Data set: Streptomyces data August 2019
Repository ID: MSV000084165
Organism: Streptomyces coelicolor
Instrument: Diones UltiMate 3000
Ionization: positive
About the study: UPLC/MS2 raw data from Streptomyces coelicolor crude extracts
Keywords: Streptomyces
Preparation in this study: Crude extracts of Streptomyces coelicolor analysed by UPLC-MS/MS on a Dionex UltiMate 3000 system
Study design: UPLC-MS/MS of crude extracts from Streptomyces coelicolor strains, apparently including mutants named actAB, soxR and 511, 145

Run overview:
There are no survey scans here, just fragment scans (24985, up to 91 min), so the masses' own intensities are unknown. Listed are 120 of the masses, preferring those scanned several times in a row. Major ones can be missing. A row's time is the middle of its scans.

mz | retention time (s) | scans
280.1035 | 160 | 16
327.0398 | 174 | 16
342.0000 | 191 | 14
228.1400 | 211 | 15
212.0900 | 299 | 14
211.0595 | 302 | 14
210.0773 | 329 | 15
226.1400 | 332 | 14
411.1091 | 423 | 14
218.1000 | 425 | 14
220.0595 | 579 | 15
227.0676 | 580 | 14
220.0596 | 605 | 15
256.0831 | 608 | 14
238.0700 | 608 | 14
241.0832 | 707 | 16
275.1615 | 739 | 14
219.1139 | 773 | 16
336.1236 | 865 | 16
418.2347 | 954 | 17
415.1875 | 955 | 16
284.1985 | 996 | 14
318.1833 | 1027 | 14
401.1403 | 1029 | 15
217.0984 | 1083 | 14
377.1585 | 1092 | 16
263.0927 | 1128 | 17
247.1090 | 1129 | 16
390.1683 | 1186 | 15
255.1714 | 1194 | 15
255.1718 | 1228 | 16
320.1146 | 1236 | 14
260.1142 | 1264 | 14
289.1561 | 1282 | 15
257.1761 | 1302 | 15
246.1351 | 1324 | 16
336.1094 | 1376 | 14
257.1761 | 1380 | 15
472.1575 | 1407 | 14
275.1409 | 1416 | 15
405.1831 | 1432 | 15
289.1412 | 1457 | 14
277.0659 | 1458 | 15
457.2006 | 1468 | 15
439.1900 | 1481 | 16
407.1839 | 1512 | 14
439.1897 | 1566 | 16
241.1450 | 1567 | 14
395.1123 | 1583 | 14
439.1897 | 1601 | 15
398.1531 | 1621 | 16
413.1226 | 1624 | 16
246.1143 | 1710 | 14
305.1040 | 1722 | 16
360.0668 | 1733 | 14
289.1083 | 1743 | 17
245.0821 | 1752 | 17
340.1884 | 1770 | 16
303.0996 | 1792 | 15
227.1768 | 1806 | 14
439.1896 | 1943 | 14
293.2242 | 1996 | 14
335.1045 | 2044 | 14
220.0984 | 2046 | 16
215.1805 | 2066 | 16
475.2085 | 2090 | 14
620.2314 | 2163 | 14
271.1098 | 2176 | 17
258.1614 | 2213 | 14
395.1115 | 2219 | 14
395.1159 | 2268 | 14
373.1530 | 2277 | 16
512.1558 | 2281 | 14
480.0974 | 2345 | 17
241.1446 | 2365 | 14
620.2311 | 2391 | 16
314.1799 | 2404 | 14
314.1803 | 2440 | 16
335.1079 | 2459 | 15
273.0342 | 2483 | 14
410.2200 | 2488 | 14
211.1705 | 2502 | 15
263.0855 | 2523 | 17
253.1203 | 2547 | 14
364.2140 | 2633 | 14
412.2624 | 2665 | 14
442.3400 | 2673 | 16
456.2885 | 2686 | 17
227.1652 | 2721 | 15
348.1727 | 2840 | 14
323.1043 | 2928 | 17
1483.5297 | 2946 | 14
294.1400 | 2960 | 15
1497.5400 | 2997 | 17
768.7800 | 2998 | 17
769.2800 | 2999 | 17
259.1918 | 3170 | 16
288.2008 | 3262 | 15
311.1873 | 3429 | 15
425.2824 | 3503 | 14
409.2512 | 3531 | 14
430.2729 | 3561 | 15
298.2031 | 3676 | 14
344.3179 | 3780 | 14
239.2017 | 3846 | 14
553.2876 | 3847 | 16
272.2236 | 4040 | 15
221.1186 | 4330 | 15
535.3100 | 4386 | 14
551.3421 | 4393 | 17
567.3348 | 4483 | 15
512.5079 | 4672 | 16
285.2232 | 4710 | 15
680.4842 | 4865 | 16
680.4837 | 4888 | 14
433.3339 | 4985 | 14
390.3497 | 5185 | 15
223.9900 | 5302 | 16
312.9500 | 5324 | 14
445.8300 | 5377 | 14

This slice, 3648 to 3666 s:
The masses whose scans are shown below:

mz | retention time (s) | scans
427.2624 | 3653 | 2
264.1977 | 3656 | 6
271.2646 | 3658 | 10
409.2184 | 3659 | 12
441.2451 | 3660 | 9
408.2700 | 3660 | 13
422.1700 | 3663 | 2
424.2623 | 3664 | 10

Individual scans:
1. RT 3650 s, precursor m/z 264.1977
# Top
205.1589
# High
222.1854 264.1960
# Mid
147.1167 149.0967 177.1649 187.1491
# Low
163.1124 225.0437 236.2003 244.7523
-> Ion C16H26NO2+, likely [M+H]+ of C16H25NO2; structure open.
Fragment ions:
m/z 264.1960 precursor
m/z 236.2003 C15H26NO+ (loss of CO)
m/z 222.1854 C14H24NO+ (loss of C2H2O)
m/z 205.1589 C14H21O+ (loss of C2H5NO)
m/z 187.1491 C14H19+ (loss of C2H7NO2)
m/z 177.1649 C13H21+ (loss of C3H5NO2)
m/z 149.0967 C10H13O+ (loss of C6H13NO)
m/z 147.1167 C11H15+ (loss of C5H11NO2)

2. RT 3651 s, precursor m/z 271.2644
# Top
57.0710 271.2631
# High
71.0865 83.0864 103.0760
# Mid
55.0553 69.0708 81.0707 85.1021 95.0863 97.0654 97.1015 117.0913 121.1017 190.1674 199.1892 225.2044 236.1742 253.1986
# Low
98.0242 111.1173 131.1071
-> Ion C17H35O2+, likely [M+H]+ of C17H34O2; structure open.
Fragment ions:
m/z 271.2631 precursor
m/z 131.1071 C7H15O2+ (loss of C10H20)
m/z 121.1017 C9H13+
m/z 117.0913 C6H13O2+ (loss of C11H22)
m/z 111.1173 C8H15+ (loss of C9H20O2)
m/z 103.0760 C5H11O2+ (loss of C12H24)
m/z 97.1015 C7H13+ (loss of C10H22O2)
m/z 97.0654 C6H9O+
m/z 95.0863 C7H11+
m/z 85.1021 C6H13+ (loss of C11H22O2)
m/z 83.0864 C6H11+ (loss of C11H24O2)
m/z 81.0707 C6H9+
m/z 71.0865 C5H11+
m/z 69.0708 C5H9+
m/z 57.0710 C4H9+
m/z 55.0553 C4H7+
Ranked candidates for C17H34O2 [M+H]+:
Methyl hexadecanoate, CCCCCCCCCCCCCCCC(=O)OC: 0.37
something else: 0.63

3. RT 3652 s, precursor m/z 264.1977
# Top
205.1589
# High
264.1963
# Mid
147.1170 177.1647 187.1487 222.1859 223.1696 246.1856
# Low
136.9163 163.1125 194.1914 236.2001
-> Ion C16H26NO2+, likely [M+H]+ of C16H25NO2; structure open.
Fragment ions:
m/z 264.1963 precursor
m/z 246.1856 C16H24NO+ (loss of H2O)
m/z 223.1696 C14H23O2+ (loss of C2H3N)
m/z 222.1859 C14H24NO+ (loss of C2H2O)
m/z 205.1589 C14H21O+ (loss of C2H5NO)
m/z 194.1914 C13H24N+ (loss of C3H2O2)
m/z 187.1487 C14H19+ (loss of C2H7NO2)
m/z 177.1647 C13H21+ (loss of C3H5NO2)
m/z 163.1125 C11H15O+ (loss of C5H11NO)
m/z 147.1170 C11H15+ (loss of C5H11NO2)

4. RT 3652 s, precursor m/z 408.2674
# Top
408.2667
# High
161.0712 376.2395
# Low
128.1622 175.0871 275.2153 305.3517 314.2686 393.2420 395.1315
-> Tentative composition C25H34N3O2+. A better scan would help confirm this.
Fragment ions:
m/z 408.2667 precursor
m/z 393.2420 C24H31N3O2+•
m/z 376.2395 C24H30N3O+ (loss of CH4O)
m/z 175.0871 C10H11N2O+
m/z 161.0712 C9H9N2O+

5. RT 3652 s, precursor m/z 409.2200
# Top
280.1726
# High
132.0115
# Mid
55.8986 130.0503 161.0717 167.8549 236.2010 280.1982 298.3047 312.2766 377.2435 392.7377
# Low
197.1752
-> Tentative composition C21H33N2O4S+.
Fragment ions:
m/z 377.2435 C21H33N2O4+ (loss of S)
m/z 280.1726 C16H26NOS+ (loss of C5H7NO3)
m/z 236.2010 C15H26NO+ (loss of C6H7NO3S)
m/z 161.0717 C9H9N2O+
m/z 132.0115 C4H6NO2S+
m/z 130.0503 C5H8NO3+

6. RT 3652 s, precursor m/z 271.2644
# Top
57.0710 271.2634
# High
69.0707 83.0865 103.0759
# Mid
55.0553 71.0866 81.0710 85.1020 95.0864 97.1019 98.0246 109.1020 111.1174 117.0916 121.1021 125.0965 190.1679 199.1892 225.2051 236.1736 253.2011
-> Ion C17H35O2+, likely [M+H]+ of C17H34O2; structure open.
Fragment ions:
m/z 271.2634 precursor
m/z 125.0965 C8H13O+
m/z 121.1021 C9H13+
m/z 117.0916 C6H13O2+ (loss of C11H22)
m/z 111.1174 C8H15+ (loss of C9H20O2)
m/z 109.1020 C8H13+
m/z 103.0759 C5H11O2+ (loss of C12H24)
m/z 97.1019 C7H13+ (loss of C10H22O2)
m/z 95.0864 C7H11+
m/z 85.1020 C6H13+ (loss of C11H22O2)
m/z 83.0865 C6H11+ (loss of C11H24O2)
m/z 81.0710 C6H9+
m/z 71.0866 C5H11+
m/z 69.0707 C5H9+
m/z 57.0710 C4H9+
m/z 55.0553 C4H7+
Ranked candidates for C17H34O2 [M+H]+:
Methyl hexadecanoate, CCCCCCCCCCCCCCCC(=O)OC: 0.37
something else: 0.63

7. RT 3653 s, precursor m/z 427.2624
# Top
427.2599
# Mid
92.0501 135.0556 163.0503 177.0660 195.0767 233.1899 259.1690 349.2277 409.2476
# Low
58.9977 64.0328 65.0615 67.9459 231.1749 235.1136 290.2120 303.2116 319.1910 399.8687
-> Ion C25H35N2O4+, likely [M+H]+ of C25H34N2O4; structure open.
Fragment ions:
m/z 427.2599 precursor
m/z 409.2476 C25H33N2O3+ (loss of H2O)
m/z 349.2277 C23H29N2O+ (loss of C2H6O3)
m/z 319.1910 C19H27O4+ (loss of C6H8N2)
m/z 303.2116 C23H27+ (loss of C2H8N2O4)
m/z 290.2120 C18H28NO2+ (loss of C7H7NO2)
m/z 259.1690 C17H23O2+ (loss of C8H12N2O2)
m/z 235.1136 C17H15O+ (loss of C8H20N2O3)
m/z 233.1899 C16H25O+ (loss of C9H10N2O3)
m/z 231.1749 C16H23O+ (loss of C9H12N2O3)
m/z 195.0767 C9H11N2O3+
m/z 177.0660 C9H9N2O2+
m/z 163.0503 C8H7N2O2+
m/z 135.0556 C7H7N2O+
m/z 92.0501 C6H6N+

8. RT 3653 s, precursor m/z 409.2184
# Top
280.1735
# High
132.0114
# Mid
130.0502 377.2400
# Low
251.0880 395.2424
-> Tentative composition C21H33N2O4S+.
Fragment ions:
m/z 280.1735 C16H26NOS+ (loss of C5H7NO3)
m/z 132.0114 C4H6NO2S+
m/z 130.0502 C5H8NO3+

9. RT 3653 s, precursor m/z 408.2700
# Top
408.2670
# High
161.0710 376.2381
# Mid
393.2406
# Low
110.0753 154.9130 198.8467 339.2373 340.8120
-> Ion C25H34N3O2+, likely [M+H]+ of C25H33N3O2; structure open.
Fragment ions:
m/z 408.2670 precursor
m/z 393.2406 C24H31N3O2+•
m/z 376.2381 C24H30N3O+ (loss of CH4O)
m/z 161.0710 C9H9N2O+
Ranked candidates for C25H33N3O2 [M+H]+:
Premarineosin A, COC1=CC(c2ccc[nH]2)=NC12OC(C)CC1CCCCCCCc3ccc([nH]3)C12: 0.20
COC1=CC(c2ccc[nH]2)=NC1=Cc1ccc(CCCCCCCCCC(C)=O)[nH]1: 0.06
CCCCC1CCCCC(O)Cc2cc1c(C=C1N=C(c3ccc[nH]3)C=C1OC)[nH]2 (in silico): 0.03
something else: 0.71

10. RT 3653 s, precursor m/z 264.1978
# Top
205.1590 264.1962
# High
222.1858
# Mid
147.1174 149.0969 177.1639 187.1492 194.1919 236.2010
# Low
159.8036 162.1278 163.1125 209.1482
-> Ion C16H26NO2+, likely [M+H]+ of C16H25NO2; structure open.
Fragment ions:
m/z 264.1962 precursor
m/z 236.2010 C15H26NO+ (loss of CO)
m/z 222.1858 C14H24NO+ (loss of C2H2O)
m/z 205.1590 C14H21O+ (loss of C2H5NO)
m/z 194.1919 C13H24N+ (loss of C3H2O2)
m/z 187.1492 C14H19+ (loss of C2H7NO2)
m/z 177.1639 C13H21+ (loss of C3H5NO2)
m/z 163.1125 C11H15O+ (loss of C5H11NO)
m/z 149.0969 C10H13O+ (loss of C6H13NO)
m/z 147.1174 C11H15+ (loss of C5H11NO2)

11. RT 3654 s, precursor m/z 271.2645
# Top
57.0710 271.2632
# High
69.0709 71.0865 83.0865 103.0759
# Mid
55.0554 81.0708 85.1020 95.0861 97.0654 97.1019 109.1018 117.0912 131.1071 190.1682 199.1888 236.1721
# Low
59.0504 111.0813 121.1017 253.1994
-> Ion C17H35O2+, likely [M+H]+ of C17H34O2; structure open.
Fragment ions:
m/z 271.2632 precursor
m/z 131.1071 C7H15O2+ (loss of C10H20)
m/z 121.1017 C9H13+
m/z 117.0912 C6H13O2+ (loss of C11H22)
m/z 111.0813 C7H11O+
m/z 109.1018 C8H13+
m/z 103.0759 C5H11O2+ (loss of C12H24)
m/z 97.1019 C7H13+ (loss of C10H22O2)
m/z 97.0654 C6H9O+
m/z 95.0861 C7H11+
m/z 85.1020 C6H13+ (loss of C11H22O2)
m/z 83.0865 C6H11+ (loss of C11H24O2)
m/z 81.0708 C6H9+
m/z 71.0865 C5H11+
m/z 69.0709 C5H9+
m/z 57.0710 C4H9+
m/z 55.0554 C4H7+
Ranked candidates for C17H34O2 [M+H]+:
Methyl hexadecanoate, CCCCCCCCCCCCCCCC(=O)OC: 0.37
something else: 0.63

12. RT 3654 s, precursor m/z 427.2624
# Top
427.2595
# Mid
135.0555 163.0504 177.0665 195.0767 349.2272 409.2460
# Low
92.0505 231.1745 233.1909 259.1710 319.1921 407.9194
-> Ion C25H35N2O4+, likely [M+H]+ of C25H34N2O4; structure open.
Fragment ions:
m/z 427.2595 precursor
m/z 349.2272 C23H29N2O+ (loss of C2H6O3)
m/z 319.1921 C19H27O4+ (loss of C6H8N2)
m/z 259.1710 C17H23O2+ (loss of C8H12N2O2)
m/z 233.1909 C16H25O+ (loss of C9H10N2O3)
m/z 231.1745 C16H23O+ (loss of C9H12N2O3)
m/z 195.0767 C9H11N2O3+
m/z 177.0665 C9H9N2O2+
m/z 163.0504 C8H7N2O2+
m/z 135.0555 C7H7N2O+
m/z 92.0505 C6H6N+

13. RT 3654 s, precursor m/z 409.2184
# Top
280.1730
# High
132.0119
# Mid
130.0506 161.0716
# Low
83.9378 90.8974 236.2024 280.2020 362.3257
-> Tentative composition C21H33N2O4S+.
Fragment ions:
m/z 280.1730 C16H26NOS+ (loss of C5H7NO3)
m/z 161.0716 C9H9N2O+
m/z 132.0119 C4H6NO2S+
m/z 130.0506 C5H8NO3+

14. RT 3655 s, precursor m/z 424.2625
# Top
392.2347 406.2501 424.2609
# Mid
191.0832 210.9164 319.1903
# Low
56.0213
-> Tentative composition C25H34N3O3+. A better scan would help confirm this.
Fragment ions:
m/z 424.2609 precursor
m/z 406.2501 C25H32N3O2+ (loss of H2O)
m/z 392.2347 C24H30N3O2+ (loss of CH4O)

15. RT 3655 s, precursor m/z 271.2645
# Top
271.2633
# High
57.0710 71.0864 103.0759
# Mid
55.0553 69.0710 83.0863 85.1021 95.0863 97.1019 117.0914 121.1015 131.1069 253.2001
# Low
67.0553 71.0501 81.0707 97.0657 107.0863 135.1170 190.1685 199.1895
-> Ion C17H35O2+, likely [M+H]+ of C17H34O2; structure open.
Fragment ions:
m/z 271.2633 precursor
m/z 135.1170 C10H15+
m/z 131.1069 C7H15O2+ (loss of C10H20)
m/z 121.1015 C9H13+
m/z 117.0914 C6H13O2+ (loss of C11H22)
m/z 107.0863 C8H11+
m/z 103.0759 C5H11O2+ (loss of C12H24)
m/z 97.1019 C7H13+ (loss of C10H22O2)
m/z 97.0657 C6H9O+
m/z 95.0863 C7H11+
m/z 85.1021 C6H13+ (loss of C11H22O2)
m/z 83.0863 C6H11+ (loss of C11H24O2)
m/z 81.0707 C6H9+
m/z 71.0864 C5H11+
m/z 71.0501 C4H7O+
m/z 69.0710 C5H9+
m/z 67.0553 C5H7+
m/z 57.0710 C4H9+
m/z 55.0553 C4H7+
Ranked candidates for C17H34O2 [M+H]+:
Methyl hexadecanoate, CCCCCCCCCCCCCCCC(=O)OC: 0.38
something else: 0.62

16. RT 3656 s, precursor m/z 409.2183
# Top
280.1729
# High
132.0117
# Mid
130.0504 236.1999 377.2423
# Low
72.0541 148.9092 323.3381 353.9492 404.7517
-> Tentative composition C21H33N2O4S+.
Fragment ions:
m/z 377.2423 C21H33N2O4+ (loss of S)
m/z 280.1729 C16H26NOS+ (loss of C5H7NO3)
m/z 132.0117 C4H6NO2S+
m/z 130.0504 C5H8NO3+

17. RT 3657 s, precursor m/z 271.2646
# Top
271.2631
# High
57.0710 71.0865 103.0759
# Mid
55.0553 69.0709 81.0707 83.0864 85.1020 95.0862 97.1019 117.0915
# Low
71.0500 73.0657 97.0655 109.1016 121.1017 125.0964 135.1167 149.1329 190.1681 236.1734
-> Ion C17H35O2+, likely [M+H]+ of C17H34O2; structure open.
Fragment ions:
m/z 271.2631 precursor
m/z 149.1329 C11H17+
m/z 135.1167 C10H15+
m/z 125.0964 C8H13O+
m/z 121.1017 C9H13+
m/z 117.0915 C6H13O2+ (loss of C11H22)
m/z 109.1016 C8H13+
m/z 103.0759 C5H11O2+ (loss of C12H24)
m/z 97.1019 C7H13+ (loss of C10H22O2)
m/z 97.0655 C6H9O+
m/z 95.0862 C7H11+
m/z 85.1020 C6H13+ (loss of C11H22O2)
m/z 83.0864 C6H11+ (loss of C11H24O2)
m/z 81.0707 C6H9+
m/z 73.0657 C4H9O+ (loss of C13H26O)
m/z 71.0865 C5H11+
m/z 71.0500 C4H7O+
m/z 69.0709 C5H9+
m/z 57.0710 C4H9+
m/z 55.0553 C4H7+
Ranked candidates for C17H34O2 [M+H]+:
Methyl hexadecanoate, CCCCCCCCCCCCCCCC(=O)OC: 0.37
something else: 0.63

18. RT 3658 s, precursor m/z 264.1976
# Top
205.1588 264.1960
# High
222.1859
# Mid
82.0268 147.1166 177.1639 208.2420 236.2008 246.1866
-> Ion C16H26NO2+, likely [M+H]+ of C16H25NO2; structure open.
Fragment ions:
m/z 264.1960 precursor
m/z 246.1866 C16H24NO+ (loss of H2O)
m/z 236.2008 C15H26NO+ (loss of CO)
m/z 222.1859 C14H24NO+ (loss of C2H2O)
m/z 205.1588 C14H21O+ (loss of C2H5NO)
m/z 177.1639 C13H21+ (loss of C3H5NO2)
m/z 147.1166 C11H15+ (loss of C5H11NO2)

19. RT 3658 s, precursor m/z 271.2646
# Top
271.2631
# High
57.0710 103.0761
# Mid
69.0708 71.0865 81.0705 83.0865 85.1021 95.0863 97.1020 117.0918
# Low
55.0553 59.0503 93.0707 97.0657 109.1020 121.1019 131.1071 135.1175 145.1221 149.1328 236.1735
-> Ion C17H35O2+, likely [M+H]+ of C17H34O2; structure open.
Fragment ions:
m/z 271.2631 precursor
m/z 149.1328 C11H17+
m/z 145.1221 C8H17O2+ (loss of C9H18)
m/z 135.1175 C10H15+
m/z 131.1071 C7H15O2+ (loss of C10H20)
m/z 121.1019 C9H13+
m/z 117.0918 C6H13O2+ (loss of C11H22)
m/z 109.1020 C8H13+
m/z 103.0761 C5H11O2+ (loss of C12H24)
m/z 97.1020 C7H13+ (loss of C10H22O2)
m/z 97.0657 C6H9O+
m/z 95.0863 C7H11+
m/z 93.0707 C7H9+
m/z 85.1021 C6H13+ (loss of C11H22O2)
m/z 83.0865 C6H11+ (loss of C11H24O2)
m/z 81.0705 C6H9+
m/z 71.0865 C5H11+
m/z 69.0708 C5H9+
m/z 59.0503 C3H7O+
m/z 57.0710 C4H9+
m/z 55.0553 C4H7+
Ranked candidates for C17H34O2 [M+H]+:
Methyl hexadecanoate, CCCCCCCCCCCCCCCC(=O)OC: 0.38
something else: 0.62

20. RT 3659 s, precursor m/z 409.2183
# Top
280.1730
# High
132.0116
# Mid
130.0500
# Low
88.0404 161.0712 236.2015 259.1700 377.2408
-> Tentative composition C21H33N2O4S+.
Fragment ions:
m/z 280.1730 C16H26NOS+ (loss of C5H7NO3)
m/z 259.1700 C17H23O2+ (loss of C4H10N2O2S)
m/z 236.2015 C15H26NO+ (loss of C6H7NO3S)
m/z 132.0116 C4H6NO2S+
m/z 130.0500 C5H8NO3+
m/z 88.0404 C3H6NO2+

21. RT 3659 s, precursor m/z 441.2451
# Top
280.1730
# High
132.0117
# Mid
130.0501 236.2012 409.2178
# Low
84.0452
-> Low-mass fragments fit 130.0501 C5H8NO3+. Ranked ion formulas (unconfirmed): C22H37N2O5S+, score 0.15. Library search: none.

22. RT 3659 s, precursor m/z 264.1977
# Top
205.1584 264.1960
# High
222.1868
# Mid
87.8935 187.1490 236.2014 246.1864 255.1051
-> Ion formula C16H26NO2+; adduct and structure open.
Fragment ions:
m/z 264.1960 precursor
m/z 246.1864 C16H24NO+ (loss of H2O)
m/z 236.2014 C15H26NO+ (loss of CO)
m/z 222.1868 C14H24NO+ (loss of C2H2O)
m/z 205.1584 C14H21O+ (loss of C2H5NO)
m/z 187.1490 C14H19+ (loss of C2H7NO2)

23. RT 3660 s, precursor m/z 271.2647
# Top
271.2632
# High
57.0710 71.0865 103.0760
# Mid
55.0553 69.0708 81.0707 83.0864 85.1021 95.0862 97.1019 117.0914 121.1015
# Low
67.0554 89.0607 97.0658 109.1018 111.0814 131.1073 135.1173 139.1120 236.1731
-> Ion C17H35O2+, likely [M+H]+ of C17H34O2; structure open. Likely class: Fatty Acyls.
Fragment ions:
m/z 271.2632 precursor
m/z 139.1120 C9H15O+
m/z 135.1173 C10H15+
m/z 131.1073 C7H15O2+ (loss of C10H20)
m/z 121.1015 C9H13+
m/z 117.0914 C6H13O2+ (loss of C11H22)
m/z 111.0814 C7H11O+
m/z 109.1018 C8H13+
m/z 103.0760 C5H11O2+ (loss of C12H24)
m/z 97.1019 C7H13+ (loss of C10H22O2)
m/z 97.0658 C6H9O+
m/z 95.0862 C7H11+
m/z 85.1021 C6H13+ (loss of C11H22O2)
m/z 83.0864 C6H11+ (loss of C11H24O2)
m/z 81.0707 C6H9+
m/z 71.0865 C5H11+
m/z 69.0708 C5H9+
m/z 67.0554 C5H7+
m/z 57.0710 C4H9+
m/z 55.0553 C4H7+
Ranked candidates for C17H34O2 [M+H]+:
Methyl hexadecanoate, CCCCCCCCCCCCCCCC(=O)OC: 0.38
something else: 0.62

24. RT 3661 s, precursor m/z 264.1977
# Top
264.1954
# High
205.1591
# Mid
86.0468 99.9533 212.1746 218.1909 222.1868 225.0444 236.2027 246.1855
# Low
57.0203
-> Ion formula C16H26NO2+; adduct and structure open.
Fragment ions:
m/z 264.1954 precursor
m/z 246.1855 C16H24NO+ (loss of H2O)
m/z 236.2027 C15H26NO+ (loss of CO)
m/z 222.1868 C14H24NO+ (loss of C2H2O)
m/z 218.1909 C15H24N+ (loss of CH2O2)
m/z 205.1591 C14H21O+ (loss of C2H5NO)

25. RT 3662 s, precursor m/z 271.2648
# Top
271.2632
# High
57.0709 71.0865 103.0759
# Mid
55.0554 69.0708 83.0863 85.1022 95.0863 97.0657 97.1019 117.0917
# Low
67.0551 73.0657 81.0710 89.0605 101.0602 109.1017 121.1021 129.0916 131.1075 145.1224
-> Ion C17H35O2+, likely [M+H]+ of C17H34O2; structure open. Likely class: Fatty Acyls.
Fragment ions:
m/z 271.2632 precursor
m/z 145.1224 C8H17O2+ (loss of C9H18)
m/z 131.1075 C7H15O2+ (loss of C10H20)
m/z 129.0916 C7H13O2+ (loss of C10H22)
m/z 121.1021 C9H13+
m/z 117.0917 C6H13O2+ (loss of C11H22)
m/z 109.1017 C8H13+
m/z 103.0759 C5H11O2+ (loss of C12H24)
m/z 101.0602 C5H9O2+ (loss of C12H26)
m/z 97.1019 C7H13+ (loss of C10H22O2)
m/z 97.0657 C6H9O+
m/z 95.0863 C7H11+
m/z 85.1022 C6H13+ (loss of C11H22O2)
m/z 83.0863 C6H11+ (loss of C11H24O2)
m/z 81.0710 C6H9+
m/z 73.0657 C4H9O+ (loss of C13H26O)
m/z 71.0865 C5H11+
m/z 69.0708 C5H9+
m/z 67.0551 C5H7+
m/z 57.0709 C4H9+
m/z 55.0554 C4H7+
Ranked candidates for C17H34O2 [M+H]+:
Methyl hexadecanoate, CCCCCCCCCCCCCCCC(=O)OC: 0.38
something else: 0.62

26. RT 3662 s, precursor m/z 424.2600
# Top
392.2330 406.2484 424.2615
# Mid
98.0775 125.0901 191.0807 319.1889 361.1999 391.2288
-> [M+H]+ of C25H33N3O3; probably COC1=CC(c2ccc[nH]2)=NC1=Cc1ccc(CCCCCCCCCCC(=O)O)[nH]1 or a near isomer.
Fragment ions:
m/z 424.2615 precursor
m/z 406.2484 C25H32N3O2+ (loss of H2O)
m/z 392.2330 C24H30N3O2+ (loss of CH4O)
m/z 319.1889 C17H25N3O3+•

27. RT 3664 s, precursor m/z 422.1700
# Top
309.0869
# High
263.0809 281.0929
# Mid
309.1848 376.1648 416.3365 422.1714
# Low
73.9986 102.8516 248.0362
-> Ion C23H24N3O5+, likely [M+H]+ of C23H23N3O5; structure open.
Fragment ions:
m/z 422.1714 precursor
m/z 376.1648 C22H22N3O3+ (loss of CH2O2)
m/z 309.0869 C17H13N2O4+ (loss of C6H11NO)
m/z 281.0929 C16H13N2O3+ (loss of C7H11NO2)
m/z 263.0809 C16H11N2O2+ (loss of C7H13NO3)

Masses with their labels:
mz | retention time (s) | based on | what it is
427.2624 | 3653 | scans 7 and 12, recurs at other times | probably C25H34N2O4 [M+H]+ (perhaps background, or a peak's tail)
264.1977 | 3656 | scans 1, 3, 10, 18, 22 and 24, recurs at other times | probably C16H25NO2 [M+H]+ (perhaps background, or a peak's tail)
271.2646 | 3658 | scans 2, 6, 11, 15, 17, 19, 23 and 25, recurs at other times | probably C17H34O2 [M+H]+ (perhaps background, or a peak's tail)
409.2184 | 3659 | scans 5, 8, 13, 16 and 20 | tentatively C21H33N2O4S+
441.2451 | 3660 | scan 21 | unknown
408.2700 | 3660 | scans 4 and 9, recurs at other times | probably C25H33N3O2 [M+H]+ (perhaps background, or a peak's tail)
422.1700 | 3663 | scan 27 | probably C23H23N3O5 [M+H]+
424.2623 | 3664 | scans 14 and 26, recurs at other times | likely COC1=CC(c2ccc[nH]2)=NC1=Cc1ccc(CCCCCCCCCCC(=O)O)[nH]1 or an isomer, C25H33N3O3 [M+H]+ (perhaps background, or a peak's tail)